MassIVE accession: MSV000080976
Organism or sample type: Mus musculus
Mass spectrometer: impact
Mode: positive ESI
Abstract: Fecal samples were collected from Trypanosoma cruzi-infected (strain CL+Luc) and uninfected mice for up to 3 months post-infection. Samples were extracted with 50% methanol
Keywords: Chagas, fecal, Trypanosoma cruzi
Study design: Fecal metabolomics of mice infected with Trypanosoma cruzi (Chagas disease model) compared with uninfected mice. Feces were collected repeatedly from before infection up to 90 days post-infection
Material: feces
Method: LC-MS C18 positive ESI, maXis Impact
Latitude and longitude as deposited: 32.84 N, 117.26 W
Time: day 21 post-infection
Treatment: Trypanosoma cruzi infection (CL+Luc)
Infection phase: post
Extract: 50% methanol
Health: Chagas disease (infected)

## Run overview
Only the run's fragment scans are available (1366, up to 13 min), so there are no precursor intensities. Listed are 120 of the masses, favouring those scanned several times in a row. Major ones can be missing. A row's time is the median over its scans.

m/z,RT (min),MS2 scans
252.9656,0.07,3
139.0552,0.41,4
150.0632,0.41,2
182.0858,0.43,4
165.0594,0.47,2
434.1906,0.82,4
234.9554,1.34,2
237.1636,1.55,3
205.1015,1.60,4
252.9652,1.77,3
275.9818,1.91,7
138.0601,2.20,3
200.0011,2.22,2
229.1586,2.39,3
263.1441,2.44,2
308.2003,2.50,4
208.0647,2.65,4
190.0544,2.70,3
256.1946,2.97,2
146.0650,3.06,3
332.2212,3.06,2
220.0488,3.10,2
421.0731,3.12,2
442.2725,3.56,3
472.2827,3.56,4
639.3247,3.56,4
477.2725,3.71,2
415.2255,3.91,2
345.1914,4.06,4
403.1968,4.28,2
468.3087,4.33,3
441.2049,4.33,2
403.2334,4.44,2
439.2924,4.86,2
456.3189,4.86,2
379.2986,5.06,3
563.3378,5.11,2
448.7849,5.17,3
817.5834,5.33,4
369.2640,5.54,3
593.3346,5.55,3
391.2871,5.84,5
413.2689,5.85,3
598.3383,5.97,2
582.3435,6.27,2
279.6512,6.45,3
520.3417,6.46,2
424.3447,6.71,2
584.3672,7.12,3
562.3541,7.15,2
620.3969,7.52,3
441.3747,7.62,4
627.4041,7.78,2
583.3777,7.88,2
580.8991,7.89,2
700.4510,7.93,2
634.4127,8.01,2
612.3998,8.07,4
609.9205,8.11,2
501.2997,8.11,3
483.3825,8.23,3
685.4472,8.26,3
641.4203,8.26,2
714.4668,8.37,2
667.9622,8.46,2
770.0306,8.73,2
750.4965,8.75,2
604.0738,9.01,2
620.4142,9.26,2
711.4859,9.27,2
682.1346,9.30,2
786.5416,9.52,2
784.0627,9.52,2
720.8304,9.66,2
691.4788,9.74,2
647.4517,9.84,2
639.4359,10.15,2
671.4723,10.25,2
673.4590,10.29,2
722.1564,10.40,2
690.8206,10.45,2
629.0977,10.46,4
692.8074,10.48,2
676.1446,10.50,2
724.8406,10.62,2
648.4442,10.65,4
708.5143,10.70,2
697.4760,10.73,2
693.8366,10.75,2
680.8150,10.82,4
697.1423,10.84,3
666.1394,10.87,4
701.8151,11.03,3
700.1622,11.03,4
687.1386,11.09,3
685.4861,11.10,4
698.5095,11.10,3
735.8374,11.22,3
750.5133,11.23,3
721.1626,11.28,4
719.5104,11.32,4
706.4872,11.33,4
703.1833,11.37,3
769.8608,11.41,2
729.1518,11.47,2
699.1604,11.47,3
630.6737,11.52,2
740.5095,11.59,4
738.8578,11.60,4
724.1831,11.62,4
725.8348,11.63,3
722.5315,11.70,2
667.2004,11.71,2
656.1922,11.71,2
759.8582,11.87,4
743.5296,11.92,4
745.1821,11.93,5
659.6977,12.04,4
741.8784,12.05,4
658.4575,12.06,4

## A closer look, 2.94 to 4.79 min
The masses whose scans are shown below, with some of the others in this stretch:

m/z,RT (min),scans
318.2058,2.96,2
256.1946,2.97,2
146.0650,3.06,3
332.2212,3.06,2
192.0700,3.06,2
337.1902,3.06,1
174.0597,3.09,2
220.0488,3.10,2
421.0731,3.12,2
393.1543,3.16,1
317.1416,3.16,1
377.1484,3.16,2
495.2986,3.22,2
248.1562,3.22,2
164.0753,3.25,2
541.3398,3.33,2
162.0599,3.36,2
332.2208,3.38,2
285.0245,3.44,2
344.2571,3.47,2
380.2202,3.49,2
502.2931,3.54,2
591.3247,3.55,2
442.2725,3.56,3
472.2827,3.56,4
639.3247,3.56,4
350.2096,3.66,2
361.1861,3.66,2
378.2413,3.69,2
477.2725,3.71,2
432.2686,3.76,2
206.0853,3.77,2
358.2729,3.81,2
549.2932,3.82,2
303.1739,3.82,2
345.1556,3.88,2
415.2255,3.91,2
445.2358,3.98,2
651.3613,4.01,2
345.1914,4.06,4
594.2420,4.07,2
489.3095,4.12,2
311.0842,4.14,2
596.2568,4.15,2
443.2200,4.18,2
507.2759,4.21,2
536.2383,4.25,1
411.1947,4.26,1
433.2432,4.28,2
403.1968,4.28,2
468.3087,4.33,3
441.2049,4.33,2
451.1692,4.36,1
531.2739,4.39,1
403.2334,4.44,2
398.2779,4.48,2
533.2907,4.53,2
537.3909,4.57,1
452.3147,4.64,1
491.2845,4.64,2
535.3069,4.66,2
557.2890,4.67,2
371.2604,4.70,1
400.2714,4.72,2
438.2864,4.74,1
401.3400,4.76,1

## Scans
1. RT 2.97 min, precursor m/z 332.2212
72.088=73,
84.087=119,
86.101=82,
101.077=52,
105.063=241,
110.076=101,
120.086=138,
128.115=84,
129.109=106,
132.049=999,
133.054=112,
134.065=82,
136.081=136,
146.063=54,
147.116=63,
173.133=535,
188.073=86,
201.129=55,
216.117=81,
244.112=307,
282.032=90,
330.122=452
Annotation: C15H30N3O5+; most likely C15H29N3O5 as [M+H]+. No structure assigned. Some main peaks are unassigned, so the spectrum may be mixed.

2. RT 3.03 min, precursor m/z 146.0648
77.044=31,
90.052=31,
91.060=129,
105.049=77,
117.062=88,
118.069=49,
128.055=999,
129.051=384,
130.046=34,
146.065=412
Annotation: C6H12NOS+; most likely C6H11NOS as [M+H]+. No structure assigned. This scan alone may not settle the call. Estimated probability 0.71.
Peak assignments:
91.060 C4H11S+ (loss of C2HNO)
118.069 C5H12NS+ (loss of CO)
128.055 C6H10NS+ (loss of H2O)
146.065 C6H12NOS+ precursor

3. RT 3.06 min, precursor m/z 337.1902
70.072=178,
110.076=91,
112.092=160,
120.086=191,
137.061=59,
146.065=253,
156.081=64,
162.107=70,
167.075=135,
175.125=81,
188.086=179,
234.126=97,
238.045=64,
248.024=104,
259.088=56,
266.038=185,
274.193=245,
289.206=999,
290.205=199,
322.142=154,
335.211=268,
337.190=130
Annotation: Reads as calcium adduct ion (CaC18H33OS+). Estimated probability 0.52.

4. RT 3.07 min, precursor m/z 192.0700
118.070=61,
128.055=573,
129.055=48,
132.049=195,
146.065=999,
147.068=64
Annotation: [M+H]+ of C7H13NO3S; best candidate, uncertain: N-acetyl-dl-methionine, CSCCC(NC(C)=O)C(=O)O. Estimated probability 0.52.
Peak assignments:
118.070 C5H12NS+ (loss of C2H2O3)
128.055 C6H10NS+ (loss of CH2O2 + H2O)
129.055 C6H9O3+ (loss of CH5NS)
132.049 C5H10NOS+ (loss of C2H4O2)
146.065 C6H12NOS+ (loss of CH2O2)
Ranked candidates for C7H13NO3S [M+H]+:
N-acetyl-dl-methionine, CSCCC(NC(C)=O)C(=O)O: 0.52
CC(=O)CNC(CCS)C(=O)O: 0.05
not listed: 0.43

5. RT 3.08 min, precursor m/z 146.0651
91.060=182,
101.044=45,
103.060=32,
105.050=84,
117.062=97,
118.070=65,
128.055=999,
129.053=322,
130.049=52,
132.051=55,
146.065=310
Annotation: C6H12NOS+; most likely C6H11NOS as [M+H]+. No structure assigned. This scan alone may not settle the call. Estimated probability 0.79.
Peak assignments:
118.070 C5H12NS+ (loss of CO)
128.055 C6H10NS+ (loss of H2O)
146.065 C6H12NOS+ precursor

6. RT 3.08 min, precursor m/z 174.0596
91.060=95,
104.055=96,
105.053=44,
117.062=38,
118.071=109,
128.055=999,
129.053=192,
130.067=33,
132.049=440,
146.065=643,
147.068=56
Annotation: Elutes with scan 4, and the two masses fit one molecule, C7H13NO3S, as [M+H]+ there and [M+H-H2O]+ here. So this ion is probably C7H12NO2S+.
Peak assignments:
118.071 C5H12NS+ (loss of C2O2)
128.055 C6H10NS+ (loss of CH2O2)
132.049 C5H10NOS+ (loss of C2H2O)
146.065 C6H12NOS+ (loss of CO)
Ranked candidates for C7H13NO3S [M+H-H2O]+:
N-acetyl-dl-methionine, CSCCC(NC(C)=O)C(=O)O: 0.21
not listed: 0.79

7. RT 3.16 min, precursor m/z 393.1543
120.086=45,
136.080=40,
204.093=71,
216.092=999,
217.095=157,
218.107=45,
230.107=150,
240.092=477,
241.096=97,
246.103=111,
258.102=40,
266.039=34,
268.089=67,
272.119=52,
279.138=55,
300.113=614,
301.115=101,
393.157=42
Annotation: [M+H]+ of C16H20N6O6; best candidate, uncertain: COC(=O)NC(C(=O)OC)C(O)Cc1c(C)nc2n(C)c3nc[nH]c3c(=O)n12. Estimated probability 0.65.
Peak assignments:
279.138 C15H15N6+
300.113 C14H14N5O3+ (loss of C2H7NO3)
393.157 C16H21N6O6+ precursor
Ranked candidates for C16H20N6O6 [M+H]+:
COC(=O)NC(C(=O)OC)C(O)Cc1c(C)nc2n(C)c3nc[nH]c3c(=O)n12: 0.65
COC(=O)NC(CC(O)c1c(C)nc2n(C)c3nc[nH]c3c(=O)n12)C(=O)OC (in silico): 0.03
not listed: 0.32

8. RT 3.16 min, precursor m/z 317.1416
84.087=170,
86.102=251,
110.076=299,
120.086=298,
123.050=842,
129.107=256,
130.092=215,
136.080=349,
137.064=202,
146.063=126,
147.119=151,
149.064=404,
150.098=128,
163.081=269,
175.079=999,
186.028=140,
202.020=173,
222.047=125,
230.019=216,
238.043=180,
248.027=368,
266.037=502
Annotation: Best ion formula, uncertain: C18H21O5+. This scan alone may not settle the call. Some main peaks are unassigned, so the spectrum may be mixed.

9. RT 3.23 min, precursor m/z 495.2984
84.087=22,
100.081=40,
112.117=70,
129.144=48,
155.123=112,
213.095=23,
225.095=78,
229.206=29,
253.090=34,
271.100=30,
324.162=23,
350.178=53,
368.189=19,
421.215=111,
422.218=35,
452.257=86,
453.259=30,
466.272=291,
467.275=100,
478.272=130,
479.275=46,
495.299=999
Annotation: C28H39N4O4+; most likely C28H38N4O4 as [M+H]+. No structure assigned. Estimated probability 0.77.
Peak assignments:
324.162 C20H22NO3+
350.178 C22H24NO3+
368.189 C22H26NO4+
421.215 C25H29N2O4+ (loss of C3H10N2)
452.257 C26H34N3O4+ (loss of C2H5N)
466.272 C27H36N3O4+ (loss of CH3N)
478.272 C28H36N3O4+ (loss of NH3)
495.299 C28H39N4O4+ precursor
Ranked candidates for C28H38N4O4 [M+H]+:
O=C1CC2NCCCNCCCCN(CCCN1)C(=O)CCc1ccc(O)c(c1)Oc1ccc2cc1 (in silico): 0.17
not listed: 0.83

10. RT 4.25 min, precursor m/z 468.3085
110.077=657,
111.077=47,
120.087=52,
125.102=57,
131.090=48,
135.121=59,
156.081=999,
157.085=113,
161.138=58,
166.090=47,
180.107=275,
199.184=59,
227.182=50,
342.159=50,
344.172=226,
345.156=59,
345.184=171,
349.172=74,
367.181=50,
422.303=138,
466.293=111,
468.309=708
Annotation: Best ion formula, uncertain: C24H42N3O6+.

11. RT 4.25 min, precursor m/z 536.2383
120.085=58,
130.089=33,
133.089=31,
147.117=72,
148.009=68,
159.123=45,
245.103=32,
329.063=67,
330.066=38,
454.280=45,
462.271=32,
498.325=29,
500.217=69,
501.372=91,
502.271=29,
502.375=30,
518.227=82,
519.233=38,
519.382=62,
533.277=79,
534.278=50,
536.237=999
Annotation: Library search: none. No confident formula. Losses from the precursor: H2O to 518.227, 2 H2O to 500.217.

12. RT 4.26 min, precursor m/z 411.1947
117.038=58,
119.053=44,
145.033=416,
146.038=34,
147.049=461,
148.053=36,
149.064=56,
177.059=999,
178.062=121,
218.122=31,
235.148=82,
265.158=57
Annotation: [M+H]+ of C23H26N2O5, probably COc1cc(C=CC(=O)NCCCCNC(=O)C=Cc2ccc(O)cc2)ccc1O. Estimated probability 0.72.
Peak assignments:
235.148 C18H19+
Ranked candidates for C23H26N2O5 [M+H]+:
COc1cc(C=CC(=O)NCCCCNC(=O)C=Cc2ccc(O)cc2)ccc1O: 0.72
Coumaroyl feruloylputrescine, COc1cc(C=CC(=O)N(CCCCN)C(=O)C=Cc2ccc(O)cc2)ccc1O: 0.04
not listed: 0.24

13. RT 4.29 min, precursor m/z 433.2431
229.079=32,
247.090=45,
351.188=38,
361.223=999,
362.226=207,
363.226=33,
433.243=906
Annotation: C19H38NaO9+; most likely C19H38O9 as [M+Na]+. No structure assigned. Estimated probability 0.72.
Ranked candidates for C19H38O9 [M+Na]+:
CCCCOCCOCCOCCOCCOCCOCCOCCC(=O)O: 0.23
not listed: 0.77

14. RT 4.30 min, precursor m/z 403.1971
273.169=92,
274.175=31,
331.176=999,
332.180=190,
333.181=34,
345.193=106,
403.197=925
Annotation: C17H32NaO9+; most likely C17H32O9 as [M+Na]+. No structure assigned. Estimated probability 0.82. Class: Carboxylic acids and derivatives.
Ranked candidates for C17H32O9 [M+Na]+:
C=CCOCCOCCOCCOCCOCCOCCOCC(=O)O: 0.21
C=COCCOCCOCCOCCOCCOCCOCCC(=O)O: 0.13
C=CC(=O)OCCOCCOCCOCCOCCOCCOCCO: 0.04
not listed: 0.62

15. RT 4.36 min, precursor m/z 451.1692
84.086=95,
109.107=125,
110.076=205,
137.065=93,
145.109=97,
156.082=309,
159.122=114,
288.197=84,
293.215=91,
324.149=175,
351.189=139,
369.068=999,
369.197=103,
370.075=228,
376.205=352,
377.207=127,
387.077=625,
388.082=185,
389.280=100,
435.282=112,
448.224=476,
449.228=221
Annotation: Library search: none. No confident formula. By mass alone: 156.082 C11H10N+.

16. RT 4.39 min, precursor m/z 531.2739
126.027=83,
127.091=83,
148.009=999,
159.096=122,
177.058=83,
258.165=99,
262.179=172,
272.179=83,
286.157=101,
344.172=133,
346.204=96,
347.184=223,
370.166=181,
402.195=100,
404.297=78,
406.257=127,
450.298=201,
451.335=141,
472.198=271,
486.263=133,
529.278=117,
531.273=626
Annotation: C23H44N2NaO8S+; most likely C23H44N2O8S as [M+Na]+. No structure assigned. This scan alone may not settle the call. Estimated probability 0.82.
Peak assignments:
159.096 C7H15N2S+
177.058 C7H13O3S+
262.179 C14H25NNaO2+
370.166 C16H29NNaO5S+
406.257 C21H37NNaO5+
472.198 C20H35NNaO8S+ (loss of C3H9N)
531.273 C23H44N2NaO8S+ precursor
Ranked candidates for C23H44N2O8S [M+Na]+:
C[N+](C)(C)CC(CC(=O)[O-])OC(=O)CCCCCCCCCCCCC(=O)NCCS(=O)(=O)O (in silico): 0.16
not listed: 0.84

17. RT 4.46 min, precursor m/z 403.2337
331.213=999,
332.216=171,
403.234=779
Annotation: C18H36NaO8+; most likely C18H36O8 as [M+Na]+. No structure assigned. Estimated probability 0.85.

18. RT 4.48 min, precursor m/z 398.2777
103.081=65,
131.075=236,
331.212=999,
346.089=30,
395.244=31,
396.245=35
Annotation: Appears at about the same time as scan 17, and together they fit one molecule, C18H36O8, as [M+Na]+ there and [M+NH4]+ here. The ion is then C18H40NO8+.
Peak assignments:
331.212 C17H31O6+

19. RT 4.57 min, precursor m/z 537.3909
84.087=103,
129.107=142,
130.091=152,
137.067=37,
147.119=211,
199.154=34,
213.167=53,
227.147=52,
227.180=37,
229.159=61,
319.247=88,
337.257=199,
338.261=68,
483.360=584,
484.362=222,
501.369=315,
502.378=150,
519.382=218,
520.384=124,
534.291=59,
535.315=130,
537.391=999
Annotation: [M+H]+ of C30H52N2O6; best candidate, uncertain: Lys-CA, CC(CCC(=O)NC(CCCCN)C(=O)O)C1CCC2C3C(O)CC4CC(O)CCC4(C)C3CC(O)C12C. Estimated probability 0.54.
Peak assignments:
147.119 C11H15+
227.180 C17H23+
229.159 C16H21O+
483.360 C30H47N2O3+ (loss of 3 H2O)
501.369 C30H49N2O4+ (loss of 2 H2O)
519.382 C30H51N2O5+ (loss of H2O)
537.391 C30H53N2O6+ precursor
Ranked candidates for C30H52N2O6 [M+H]+:
Lys-CA, CC(CCC(=O)NC(CCCCN)C(=O)O)C1CCC2C3C(O)CC4CC(O)CCC4(C)C3CC(O)C12C: 0.54
not listed: 0.46

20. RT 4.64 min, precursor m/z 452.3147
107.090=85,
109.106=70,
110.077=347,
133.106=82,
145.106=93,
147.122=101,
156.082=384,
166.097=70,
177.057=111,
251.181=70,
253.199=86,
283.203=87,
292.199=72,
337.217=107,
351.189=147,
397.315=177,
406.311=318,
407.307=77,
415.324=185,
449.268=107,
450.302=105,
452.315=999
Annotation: Best ion formula, uncertain: C24H42N3O5+. This scan alone may not settle the call.

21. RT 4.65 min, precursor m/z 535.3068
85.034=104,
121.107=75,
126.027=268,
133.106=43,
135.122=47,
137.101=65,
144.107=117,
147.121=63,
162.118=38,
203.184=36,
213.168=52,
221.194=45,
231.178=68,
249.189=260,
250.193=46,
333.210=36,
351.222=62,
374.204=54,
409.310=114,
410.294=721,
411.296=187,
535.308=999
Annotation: Best ion formula, uncertain: C25H47N2O8S+. Estimated probability 0.64.
Peak assignments:
133.106 C7H17S+
147.121 C8H19S+
203.184 C12H27S+
213.168 C13H25S+
231.178 C13H27OS+
249.189 C13H29O2S+
333.210 C17H33O4S+
374.204 C18H32NO5S+
Ranked candidates for C25H46N2O8S [M+H]+:
C[N+](C)(C)CC(CC(=O)[O-])OC(=O)CCCCCCCC=CCCCCCC(=O)NCCS(=O)(=O)O (in silico): 0.22
not listed: 0.78

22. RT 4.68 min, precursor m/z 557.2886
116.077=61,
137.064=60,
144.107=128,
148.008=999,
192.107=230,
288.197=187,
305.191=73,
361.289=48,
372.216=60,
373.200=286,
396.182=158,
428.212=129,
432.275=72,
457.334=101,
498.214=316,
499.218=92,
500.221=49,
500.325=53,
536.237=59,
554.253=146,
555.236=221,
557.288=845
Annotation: C25H46N2NaO8S+; most likely C25H46N2O8S as [M+Na]+. No structure assigned. This ion alone may not settle the call. Estimated probability 0.72.
Peak assignments:
137.064 C5H13O2S+
148.008 C4H6NO3S+
192.107 C8H18NO2S+
396.182 C18H31NNaO5S+
457.334 C24H45N2O6+ (loss of CHNaO2S)
498.214 C22H37NNaO8S+ (loss of C3H9N)
557.288 C25H46N2NaO8S+ precursor

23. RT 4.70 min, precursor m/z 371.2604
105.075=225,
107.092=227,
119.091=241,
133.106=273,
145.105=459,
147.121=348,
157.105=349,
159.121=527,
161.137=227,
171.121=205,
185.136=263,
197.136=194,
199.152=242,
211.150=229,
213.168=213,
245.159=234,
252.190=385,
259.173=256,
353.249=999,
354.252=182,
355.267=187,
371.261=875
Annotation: Composition C24H35O3+; not identified further. Some main peaks are unassigned, so the spectrum may be mixed.

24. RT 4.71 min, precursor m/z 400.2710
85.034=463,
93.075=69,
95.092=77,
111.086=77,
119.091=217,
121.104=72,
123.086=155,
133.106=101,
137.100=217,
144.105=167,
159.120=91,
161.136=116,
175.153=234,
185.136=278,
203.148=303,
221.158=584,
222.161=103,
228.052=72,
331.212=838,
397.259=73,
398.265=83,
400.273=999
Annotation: Composition C21H38NO6+; not identified further. Some main peaks are unassigned, so the spectrum may be mixed.

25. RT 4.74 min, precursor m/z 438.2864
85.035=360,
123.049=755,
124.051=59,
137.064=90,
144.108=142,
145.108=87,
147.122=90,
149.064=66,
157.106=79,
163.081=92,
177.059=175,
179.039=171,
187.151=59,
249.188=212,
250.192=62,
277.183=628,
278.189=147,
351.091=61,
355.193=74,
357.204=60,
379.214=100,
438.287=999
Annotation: Best ion formula, uncertain: C24H40NO6+. This scan alone may not settle the call.

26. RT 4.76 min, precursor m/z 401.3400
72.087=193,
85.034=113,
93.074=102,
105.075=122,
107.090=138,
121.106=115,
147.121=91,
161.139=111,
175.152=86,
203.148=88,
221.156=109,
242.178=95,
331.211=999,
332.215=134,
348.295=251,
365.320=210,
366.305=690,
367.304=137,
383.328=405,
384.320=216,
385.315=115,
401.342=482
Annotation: Composition C22H45N2O4+; not identified further. This scan alone may not settle the call. Some main peaks are unassigned, so the spectrum may be mixed.

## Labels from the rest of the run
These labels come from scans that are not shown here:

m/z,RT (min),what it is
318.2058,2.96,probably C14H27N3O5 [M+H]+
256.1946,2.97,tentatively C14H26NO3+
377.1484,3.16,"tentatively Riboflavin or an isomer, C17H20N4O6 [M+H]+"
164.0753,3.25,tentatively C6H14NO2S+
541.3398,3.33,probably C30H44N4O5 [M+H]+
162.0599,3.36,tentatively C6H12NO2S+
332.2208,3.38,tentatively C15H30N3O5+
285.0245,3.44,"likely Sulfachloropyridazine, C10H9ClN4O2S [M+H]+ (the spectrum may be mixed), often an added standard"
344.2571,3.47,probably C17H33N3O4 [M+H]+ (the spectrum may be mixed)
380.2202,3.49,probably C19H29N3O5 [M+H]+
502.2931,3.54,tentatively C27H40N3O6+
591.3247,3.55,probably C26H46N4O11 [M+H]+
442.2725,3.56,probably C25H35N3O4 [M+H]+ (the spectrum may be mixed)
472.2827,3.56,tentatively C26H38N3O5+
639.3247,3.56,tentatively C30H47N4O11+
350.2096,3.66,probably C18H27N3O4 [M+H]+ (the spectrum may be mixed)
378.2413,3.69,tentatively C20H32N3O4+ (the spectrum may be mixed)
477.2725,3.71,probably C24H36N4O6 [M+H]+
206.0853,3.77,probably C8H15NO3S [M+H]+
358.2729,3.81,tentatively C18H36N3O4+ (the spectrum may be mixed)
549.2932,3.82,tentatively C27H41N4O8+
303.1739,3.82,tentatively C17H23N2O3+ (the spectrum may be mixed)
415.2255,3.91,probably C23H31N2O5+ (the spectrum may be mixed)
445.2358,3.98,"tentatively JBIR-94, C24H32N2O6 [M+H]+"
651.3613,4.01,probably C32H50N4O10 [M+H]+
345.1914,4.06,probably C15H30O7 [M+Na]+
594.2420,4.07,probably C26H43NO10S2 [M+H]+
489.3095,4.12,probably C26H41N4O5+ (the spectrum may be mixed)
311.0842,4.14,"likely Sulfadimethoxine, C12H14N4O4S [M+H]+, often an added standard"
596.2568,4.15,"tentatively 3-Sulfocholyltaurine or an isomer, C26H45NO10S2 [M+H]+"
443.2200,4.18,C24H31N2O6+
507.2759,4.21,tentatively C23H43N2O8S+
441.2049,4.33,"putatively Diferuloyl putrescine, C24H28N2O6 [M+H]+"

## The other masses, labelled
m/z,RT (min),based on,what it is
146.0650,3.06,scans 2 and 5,probably C6H11NOS [M+H]+
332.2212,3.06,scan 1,probably C15H29N3O5 [M+H]+ (the spectrum may be mixed)
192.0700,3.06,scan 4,"tentatively N-acetyl-dl-methionine, C7H13NO3S [M+H]+"
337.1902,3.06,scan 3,probably a calcium adduct ion
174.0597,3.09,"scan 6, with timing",probably [M+H-H2O]+ of the molecule that gives 192.0700 (tentatively N-acetyl-dl-methionine)
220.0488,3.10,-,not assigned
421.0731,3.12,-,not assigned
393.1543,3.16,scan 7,"tentatively COC(=O)NC(C(=O)OC)C(O)Cc1c(C)nc2n(C)c3nc[nH]c3c(=O)n12, C16H20N6O6 [M+H]+"
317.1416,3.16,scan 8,tentatively C18H21O5+ (the spectrum may be mixed)
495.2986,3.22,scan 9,probably C28H38N4O4 [M+H]+
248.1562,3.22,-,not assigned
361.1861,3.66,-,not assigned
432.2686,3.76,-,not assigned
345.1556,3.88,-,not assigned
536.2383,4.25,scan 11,not assigned
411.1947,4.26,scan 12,"likely COc1cc(C=CC(=O)NCCCCNC(=O)C=Cc2ccc(O)cc2)ccc1O, C23H26N2O5 [M+H]+"
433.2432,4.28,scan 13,probably C19H38O9 [M+Na]+
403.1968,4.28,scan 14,probably C17H32O9 [M+Na]+
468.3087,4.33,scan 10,tentatively C24H42N3O6+
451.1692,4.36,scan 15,not assigned
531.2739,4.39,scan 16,probably C23H44N2O8S [M+Na]+
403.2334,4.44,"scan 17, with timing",probably [M+Na]+ of the molecule that gives 398.2779 (C18H36O8)
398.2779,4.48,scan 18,probably C18H36O8 [M+NH4]+
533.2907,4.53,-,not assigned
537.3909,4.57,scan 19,"tentatively Lys-CA, C30H52N2O6 [M+H]+"
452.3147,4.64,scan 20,tentatively C24H42N3O5+
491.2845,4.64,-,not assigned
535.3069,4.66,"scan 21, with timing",probably [M+H]+ of the molecule that gives 557.2890 (C25H46N2O8S)
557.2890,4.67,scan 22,probably C25H46N2O8S [M+Na]+
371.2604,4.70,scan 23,probably C24H35O3+ (the spectrum may be mixed)
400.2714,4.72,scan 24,probably C21H38NO6+ (the spectrum may be mixed)
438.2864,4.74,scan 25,tentatively C24H40NO6+
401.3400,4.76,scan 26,probably C22H45N2O4+ (the spectrum may be mixed)

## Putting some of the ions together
- At 3.06 min, 2 masses probably come from one molecule, tentatively N-acetyl-dl-methionine (C7H13NO3S): 192.0700 [M+H]+ and 174.0597 [M+H-H2O]+.
- At 4.48 min, 2 masses probably come from one molecule, C18H36O8: 398.2779 [M+NH4]+ and 403.2334 [M+Na]+.
- At 4.67 min, 2 masses probably come from one molecule, C25H46N2O8S: 557.2890 [M+Na]+ and 535.3069 [M+H]+.